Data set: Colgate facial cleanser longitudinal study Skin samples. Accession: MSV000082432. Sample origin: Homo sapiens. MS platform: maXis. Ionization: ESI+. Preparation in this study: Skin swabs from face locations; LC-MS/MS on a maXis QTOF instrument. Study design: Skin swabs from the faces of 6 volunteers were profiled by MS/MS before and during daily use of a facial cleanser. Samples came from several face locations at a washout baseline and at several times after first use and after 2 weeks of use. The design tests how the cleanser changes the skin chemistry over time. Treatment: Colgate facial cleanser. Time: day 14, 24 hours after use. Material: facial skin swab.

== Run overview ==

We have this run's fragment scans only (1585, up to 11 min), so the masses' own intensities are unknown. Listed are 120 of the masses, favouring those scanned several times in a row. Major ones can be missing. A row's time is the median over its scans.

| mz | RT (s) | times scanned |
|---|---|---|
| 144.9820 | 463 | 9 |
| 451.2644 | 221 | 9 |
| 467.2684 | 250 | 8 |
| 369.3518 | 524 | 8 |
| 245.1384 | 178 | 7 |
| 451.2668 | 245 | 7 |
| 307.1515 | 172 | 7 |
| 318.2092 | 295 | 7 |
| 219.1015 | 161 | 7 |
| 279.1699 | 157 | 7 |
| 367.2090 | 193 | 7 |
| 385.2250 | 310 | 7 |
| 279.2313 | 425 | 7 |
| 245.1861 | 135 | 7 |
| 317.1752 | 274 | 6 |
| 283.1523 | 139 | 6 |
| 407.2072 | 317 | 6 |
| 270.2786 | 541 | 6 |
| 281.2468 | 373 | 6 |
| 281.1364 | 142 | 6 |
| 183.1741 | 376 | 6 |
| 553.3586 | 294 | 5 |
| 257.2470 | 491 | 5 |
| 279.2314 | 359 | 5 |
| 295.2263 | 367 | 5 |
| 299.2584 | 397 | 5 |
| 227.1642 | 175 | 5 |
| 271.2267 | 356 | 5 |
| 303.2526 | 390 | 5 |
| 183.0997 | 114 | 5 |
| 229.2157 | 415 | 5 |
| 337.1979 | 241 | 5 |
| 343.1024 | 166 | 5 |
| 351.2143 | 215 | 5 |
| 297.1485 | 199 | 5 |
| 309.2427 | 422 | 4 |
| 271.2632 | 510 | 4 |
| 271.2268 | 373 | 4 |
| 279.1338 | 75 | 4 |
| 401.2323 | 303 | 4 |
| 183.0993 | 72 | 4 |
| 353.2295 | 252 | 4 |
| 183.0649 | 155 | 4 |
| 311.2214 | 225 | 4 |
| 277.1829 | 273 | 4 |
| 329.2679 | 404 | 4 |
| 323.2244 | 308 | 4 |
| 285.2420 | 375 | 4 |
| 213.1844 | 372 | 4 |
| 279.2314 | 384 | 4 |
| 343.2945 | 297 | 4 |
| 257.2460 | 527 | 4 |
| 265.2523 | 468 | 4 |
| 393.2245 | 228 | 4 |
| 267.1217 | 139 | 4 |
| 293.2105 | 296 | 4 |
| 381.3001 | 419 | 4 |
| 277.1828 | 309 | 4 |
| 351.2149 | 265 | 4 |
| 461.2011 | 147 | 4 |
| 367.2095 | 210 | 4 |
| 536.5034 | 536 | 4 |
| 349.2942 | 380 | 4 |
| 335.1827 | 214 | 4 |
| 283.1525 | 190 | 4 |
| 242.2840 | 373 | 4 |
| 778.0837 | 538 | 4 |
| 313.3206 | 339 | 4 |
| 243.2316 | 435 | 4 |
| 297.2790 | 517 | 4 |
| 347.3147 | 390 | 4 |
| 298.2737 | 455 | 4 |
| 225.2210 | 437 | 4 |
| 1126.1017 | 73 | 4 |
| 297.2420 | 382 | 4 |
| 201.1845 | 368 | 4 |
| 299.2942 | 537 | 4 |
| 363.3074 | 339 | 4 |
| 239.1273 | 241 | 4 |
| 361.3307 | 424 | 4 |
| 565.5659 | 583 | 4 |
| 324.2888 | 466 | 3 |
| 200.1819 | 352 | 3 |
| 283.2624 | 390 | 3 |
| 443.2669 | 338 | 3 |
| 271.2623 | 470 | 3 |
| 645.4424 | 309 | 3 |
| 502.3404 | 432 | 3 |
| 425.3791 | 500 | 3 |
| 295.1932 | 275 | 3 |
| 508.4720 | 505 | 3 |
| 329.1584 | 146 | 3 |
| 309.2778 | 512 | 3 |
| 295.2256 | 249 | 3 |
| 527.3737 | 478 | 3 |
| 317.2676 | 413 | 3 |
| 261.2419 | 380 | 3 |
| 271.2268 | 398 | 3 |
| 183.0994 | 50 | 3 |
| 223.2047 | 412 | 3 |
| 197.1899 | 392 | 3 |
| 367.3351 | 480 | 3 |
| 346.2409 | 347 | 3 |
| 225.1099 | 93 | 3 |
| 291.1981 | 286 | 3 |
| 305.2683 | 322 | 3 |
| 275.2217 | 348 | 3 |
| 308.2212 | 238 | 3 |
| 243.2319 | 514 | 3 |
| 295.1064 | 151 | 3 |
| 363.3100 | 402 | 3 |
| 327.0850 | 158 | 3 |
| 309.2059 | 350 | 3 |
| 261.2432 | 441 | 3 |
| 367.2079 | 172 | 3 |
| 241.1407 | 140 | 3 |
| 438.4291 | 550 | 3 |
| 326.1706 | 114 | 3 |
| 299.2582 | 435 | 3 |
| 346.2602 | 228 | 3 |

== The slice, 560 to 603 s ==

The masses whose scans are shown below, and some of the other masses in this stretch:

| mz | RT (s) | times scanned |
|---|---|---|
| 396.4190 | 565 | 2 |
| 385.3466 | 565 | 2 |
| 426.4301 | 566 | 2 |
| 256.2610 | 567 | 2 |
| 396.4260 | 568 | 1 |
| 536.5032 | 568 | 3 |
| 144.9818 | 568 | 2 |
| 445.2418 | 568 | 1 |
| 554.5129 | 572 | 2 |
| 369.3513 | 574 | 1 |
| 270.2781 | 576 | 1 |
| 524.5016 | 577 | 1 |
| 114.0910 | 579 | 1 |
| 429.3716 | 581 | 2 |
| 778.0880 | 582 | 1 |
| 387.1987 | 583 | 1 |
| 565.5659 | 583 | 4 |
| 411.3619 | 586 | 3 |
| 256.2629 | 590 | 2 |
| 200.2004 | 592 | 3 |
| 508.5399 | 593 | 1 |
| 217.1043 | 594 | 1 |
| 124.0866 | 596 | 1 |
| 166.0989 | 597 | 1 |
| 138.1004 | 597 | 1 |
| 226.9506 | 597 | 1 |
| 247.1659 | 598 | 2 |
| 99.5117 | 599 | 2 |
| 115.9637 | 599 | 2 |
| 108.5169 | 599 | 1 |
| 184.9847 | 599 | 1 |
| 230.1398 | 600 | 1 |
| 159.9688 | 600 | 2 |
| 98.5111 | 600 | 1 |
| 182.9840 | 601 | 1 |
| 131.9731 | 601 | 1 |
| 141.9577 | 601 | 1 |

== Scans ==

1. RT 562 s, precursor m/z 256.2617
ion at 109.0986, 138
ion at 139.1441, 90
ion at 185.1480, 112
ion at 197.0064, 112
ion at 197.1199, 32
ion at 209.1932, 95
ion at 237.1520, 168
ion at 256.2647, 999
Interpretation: Best ion formula, uncertain: C16H34NO+. A better scan would help confirm this.

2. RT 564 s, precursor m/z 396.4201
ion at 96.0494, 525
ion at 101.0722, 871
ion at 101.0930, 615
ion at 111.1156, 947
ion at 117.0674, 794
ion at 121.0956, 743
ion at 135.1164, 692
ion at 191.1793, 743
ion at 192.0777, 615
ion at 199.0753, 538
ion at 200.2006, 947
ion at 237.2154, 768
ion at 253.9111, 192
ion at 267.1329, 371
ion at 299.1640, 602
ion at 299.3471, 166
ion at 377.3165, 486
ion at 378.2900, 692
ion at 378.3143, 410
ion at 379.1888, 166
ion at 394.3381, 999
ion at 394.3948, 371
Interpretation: By mass alone: 135.1164 C10H15+, 121.0956 C4H13N2O2+, 111.1156 C8H15+.

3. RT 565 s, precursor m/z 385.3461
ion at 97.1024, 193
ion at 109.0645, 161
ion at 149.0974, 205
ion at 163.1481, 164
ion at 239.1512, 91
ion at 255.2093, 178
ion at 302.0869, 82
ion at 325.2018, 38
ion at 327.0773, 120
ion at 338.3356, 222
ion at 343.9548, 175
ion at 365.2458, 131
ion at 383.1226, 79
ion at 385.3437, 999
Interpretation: Ion formula C27H45O+; adduct and structure open. A better scan would help confirm this.

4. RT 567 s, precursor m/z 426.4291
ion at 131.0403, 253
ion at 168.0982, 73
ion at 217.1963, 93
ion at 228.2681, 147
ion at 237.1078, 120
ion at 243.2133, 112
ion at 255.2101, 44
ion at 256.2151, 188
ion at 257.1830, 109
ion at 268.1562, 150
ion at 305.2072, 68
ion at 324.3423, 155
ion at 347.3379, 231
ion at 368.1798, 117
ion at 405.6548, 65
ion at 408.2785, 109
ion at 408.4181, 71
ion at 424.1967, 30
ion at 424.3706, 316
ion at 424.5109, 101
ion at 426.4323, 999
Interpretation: Best ion formula, uncertain: C27H56NO2+. A better scan would help confirm this. Some main peaks are unassigned, so the spectrum may be mixed.

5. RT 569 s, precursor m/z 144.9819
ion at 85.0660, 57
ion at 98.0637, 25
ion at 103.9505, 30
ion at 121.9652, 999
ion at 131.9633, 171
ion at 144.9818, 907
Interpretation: Likely inorganic or metal-containing ion.

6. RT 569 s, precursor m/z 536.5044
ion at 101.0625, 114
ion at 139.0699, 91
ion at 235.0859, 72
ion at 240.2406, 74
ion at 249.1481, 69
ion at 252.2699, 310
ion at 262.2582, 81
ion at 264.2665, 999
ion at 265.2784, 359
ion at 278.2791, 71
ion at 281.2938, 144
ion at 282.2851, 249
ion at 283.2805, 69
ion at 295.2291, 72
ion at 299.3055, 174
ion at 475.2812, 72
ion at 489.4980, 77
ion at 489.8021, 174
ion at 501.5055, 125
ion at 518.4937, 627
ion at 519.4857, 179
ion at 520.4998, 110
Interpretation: Probably Cer 34:2;O2, C34H65NO3, as [M+H]+.
Peak assignments: m/z 252.2699 C17H34N+ | m/z 264.2665 C18H34N+ | m/z 518.4937 C34H64NO2+

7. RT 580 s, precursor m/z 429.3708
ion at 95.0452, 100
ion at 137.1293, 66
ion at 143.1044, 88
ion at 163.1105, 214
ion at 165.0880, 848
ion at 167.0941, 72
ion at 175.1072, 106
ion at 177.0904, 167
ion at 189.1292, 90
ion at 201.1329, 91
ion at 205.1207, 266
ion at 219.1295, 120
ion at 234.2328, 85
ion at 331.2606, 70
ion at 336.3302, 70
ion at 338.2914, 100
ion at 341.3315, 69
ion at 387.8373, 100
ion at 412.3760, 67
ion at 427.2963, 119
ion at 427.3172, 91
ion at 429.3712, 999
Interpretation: Best ion formula, uncertain: C29H49O2+.

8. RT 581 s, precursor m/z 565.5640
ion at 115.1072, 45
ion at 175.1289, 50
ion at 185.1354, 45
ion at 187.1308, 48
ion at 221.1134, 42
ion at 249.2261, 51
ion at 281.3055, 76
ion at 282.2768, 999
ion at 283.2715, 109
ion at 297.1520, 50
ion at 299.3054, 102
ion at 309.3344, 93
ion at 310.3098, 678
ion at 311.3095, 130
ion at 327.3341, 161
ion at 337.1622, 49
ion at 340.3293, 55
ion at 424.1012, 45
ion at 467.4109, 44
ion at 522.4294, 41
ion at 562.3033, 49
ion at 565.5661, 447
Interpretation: Likely N-[2-(hexadecanoylamino)ethyl]octadecanamide, CCCCCCCCCCCCCCCCCC(=O)NCCNC(=O)CCCCCCCCCCCCCCC or a close isomer (C36H72N2O2, [M+H]+). A better scan would help confirm this.
Peak assignments: m/z 282.2768 C18H36NO+ | m/z 299.3054 C18H39N2O+ | m/z 310.3098 C20H40NO+ | m/z 327.3341 C20H43N2O+ | m/z 565.5661 C36H73N2O2+ precursor

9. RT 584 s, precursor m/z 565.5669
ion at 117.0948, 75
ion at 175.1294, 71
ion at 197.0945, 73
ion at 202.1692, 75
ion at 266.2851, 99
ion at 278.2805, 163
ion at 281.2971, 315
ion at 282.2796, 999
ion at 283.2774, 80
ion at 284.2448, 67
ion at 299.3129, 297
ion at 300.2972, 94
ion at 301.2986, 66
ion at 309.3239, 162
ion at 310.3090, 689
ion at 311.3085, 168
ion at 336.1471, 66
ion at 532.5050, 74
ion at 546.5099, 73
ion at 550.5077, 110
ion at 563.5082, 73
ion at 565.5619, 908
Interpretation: Tentatively N-[2-(hexadecanoylamino)ethyl]octadecanamide, CCCCCCCCCCCCCCCCCC(=O)NCCNC(=O)CCCCCCCCCCCCCCC or a related isomer (C36H72N2O2, [M+H]+). A better scan would help confirm this.
Peak assignments: m/z 266.2851 C18H36N+ | m/z 282.2796 C18H36NO+ | m/z 309.3239 C20H41N2+ | m/z 310.3090 C20H40NO+ | m/z 565.5619 C36H73N2O2+ precursor

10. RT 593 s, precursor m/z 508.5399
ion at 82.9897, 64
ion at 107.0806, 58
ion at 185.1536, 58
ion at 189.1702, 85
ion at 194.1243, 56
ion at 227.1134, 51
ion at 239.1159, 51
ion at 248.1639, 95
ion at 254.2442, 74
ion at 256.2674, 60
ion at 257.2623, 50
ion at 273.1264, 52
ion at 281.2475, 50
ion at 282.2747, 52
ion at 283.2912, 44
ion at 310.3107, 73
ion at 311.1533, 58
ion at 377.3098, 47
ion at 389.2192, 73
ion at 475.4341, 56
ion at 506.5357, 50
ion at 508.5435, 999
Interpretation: Best ion formula, uncertain: C34H70NO+. A better scan would help confirm this.

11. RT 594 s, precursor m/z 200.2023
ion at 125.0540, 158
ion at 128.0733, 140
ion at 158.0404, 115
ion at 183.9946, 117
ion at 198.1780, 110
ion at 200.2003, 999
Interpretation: Best ion formula, uncertain: C12H26NO+. A better scan would help confirm this.

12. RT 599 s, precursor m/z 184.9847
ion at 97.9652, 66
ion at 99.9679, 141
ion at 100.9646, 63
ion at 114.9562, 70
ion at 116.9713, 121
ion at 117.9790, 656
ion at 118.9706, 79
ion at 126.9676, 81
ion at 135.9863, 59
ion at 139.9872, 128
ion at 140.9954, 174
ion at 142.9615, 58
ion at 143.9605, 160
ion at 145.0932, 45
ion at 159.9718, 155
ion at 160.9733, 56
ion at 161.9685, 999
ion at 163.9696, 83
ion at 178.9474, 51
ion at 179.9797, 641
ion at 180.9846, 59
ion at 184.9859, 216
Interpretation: Likely inorganic or metal-containing ion.

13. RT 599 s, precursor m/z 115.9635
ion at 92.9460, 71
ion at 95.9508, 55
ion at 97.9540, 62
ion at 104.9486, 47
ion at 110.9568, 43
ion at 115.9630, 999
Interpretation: Likely inorganic or metal-containing ion.

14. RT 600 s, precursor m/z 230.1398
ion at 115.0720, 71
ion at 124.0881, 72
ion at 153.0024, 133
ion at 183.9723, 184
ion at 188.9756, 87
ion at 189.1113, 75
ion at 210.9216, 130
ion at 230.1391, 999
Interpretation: Best ion formula, uncertain: C12H16N5+. This ion alone may not settle the call.

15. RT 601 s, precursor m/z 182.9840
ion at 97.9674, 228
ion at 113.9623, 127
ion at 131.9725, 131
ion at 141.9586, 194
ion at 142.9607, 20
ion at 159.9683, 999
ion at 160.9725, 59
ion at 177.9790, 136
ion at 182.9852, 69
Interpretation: Likely inorganic or metal-containing ion.

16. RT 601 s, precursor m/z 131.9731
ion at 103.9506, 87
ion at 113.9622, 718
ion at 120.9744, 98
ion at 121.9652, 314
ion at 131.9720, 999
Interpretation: Likely inorganic or metal-containing ion.

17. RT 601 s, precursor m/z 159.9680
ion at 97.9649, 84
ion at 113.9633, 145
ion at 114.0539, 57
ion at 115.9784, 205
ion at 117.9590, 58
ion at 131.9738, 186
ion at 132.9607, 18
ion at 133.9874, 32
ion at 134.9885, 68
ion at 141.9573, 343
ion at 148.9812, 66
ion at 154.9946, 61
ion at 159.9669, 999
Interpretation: Likely inorganic or metal-containing ion.

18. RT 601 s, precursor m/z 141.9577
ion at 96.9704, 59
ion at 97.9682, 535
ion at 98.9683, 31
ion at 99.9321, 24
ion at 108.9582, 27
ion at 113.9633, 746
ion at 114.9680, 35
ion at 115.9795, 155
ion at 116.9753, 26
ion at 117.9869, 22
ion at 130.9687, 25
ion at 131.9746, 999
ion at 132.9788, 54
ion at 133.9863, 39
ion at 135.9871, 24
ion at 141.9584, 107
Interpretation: Likely inorganic or metal-containing ion.

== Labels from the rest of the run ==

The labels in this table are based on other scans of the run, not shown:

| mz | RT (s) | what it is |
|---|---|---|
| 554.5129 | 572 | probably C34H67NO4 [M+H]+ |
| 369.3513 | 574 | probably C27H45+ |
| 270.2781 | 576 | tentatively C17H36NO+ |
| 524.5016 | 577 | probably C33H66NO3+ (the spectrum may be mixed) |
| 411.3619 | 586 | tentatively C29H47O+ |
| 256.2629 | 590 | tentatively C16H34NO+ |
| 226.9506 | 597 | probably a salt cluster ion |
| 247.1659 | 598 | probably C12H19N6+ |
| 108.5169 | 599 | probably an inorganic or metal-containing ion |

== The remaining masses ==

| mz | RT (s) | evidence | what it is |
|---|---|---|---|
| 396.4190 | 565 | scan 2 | not assigned |
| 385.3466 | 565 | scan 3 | probably C27H45O+ |
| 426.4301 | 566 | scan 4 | tentatively C27H56NO2+ (the spectrum may be mixed) |
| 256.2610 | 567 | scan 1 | tentatively C16H34NO+ |
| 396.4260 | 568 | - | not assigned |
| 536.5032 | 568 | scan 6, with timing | likely Cer 34:2;O2, C34H65NO3 [M+H]+, though it may just be [M+H-H2O]+ of the molecule that gives 554.5129 (C34H67NO4) |
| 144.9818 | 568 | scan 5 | probably an inorganic or metal-containing ion |
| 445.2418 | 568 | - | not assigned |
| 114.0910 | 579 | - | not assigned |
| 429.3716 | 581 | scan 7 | tentatively C29H49O2+ |
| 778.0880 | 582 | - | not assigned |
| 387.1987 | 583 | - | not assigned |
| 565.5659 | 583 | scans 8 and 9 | likely N-[2-(hexadecanoylamino)ethyl]octadecanamide or an isomer, C36H72N2O2 [M+H]+, usually a lab contaminant |
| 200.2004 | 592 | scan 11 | tentatively C12H26NO+ |
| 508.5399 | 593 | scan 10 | tentatively C34H70NO+ |
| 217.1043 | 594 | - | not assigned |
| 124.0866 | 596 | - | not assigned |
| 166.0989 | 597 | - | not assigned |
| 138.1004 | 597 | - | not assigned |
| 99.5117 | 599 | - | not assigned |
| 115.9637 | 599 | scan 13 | probably an inorganic or metal-containing ion |
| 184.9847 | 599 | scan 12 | probably an inorganic or metal-containing ion |
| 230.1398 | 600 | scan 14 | tentatively C12H16N5+ |
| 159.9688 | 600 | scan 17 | probably an inorganic or metal-containing ion |
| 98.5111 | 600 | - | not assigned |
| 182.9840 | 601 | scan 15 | probably an inorganic or metal-containing ion |
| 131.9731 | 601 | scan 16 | probably an inorganic or metal-containing ion |
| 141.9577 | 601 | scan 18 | probably an inorganic or metal-containing ion |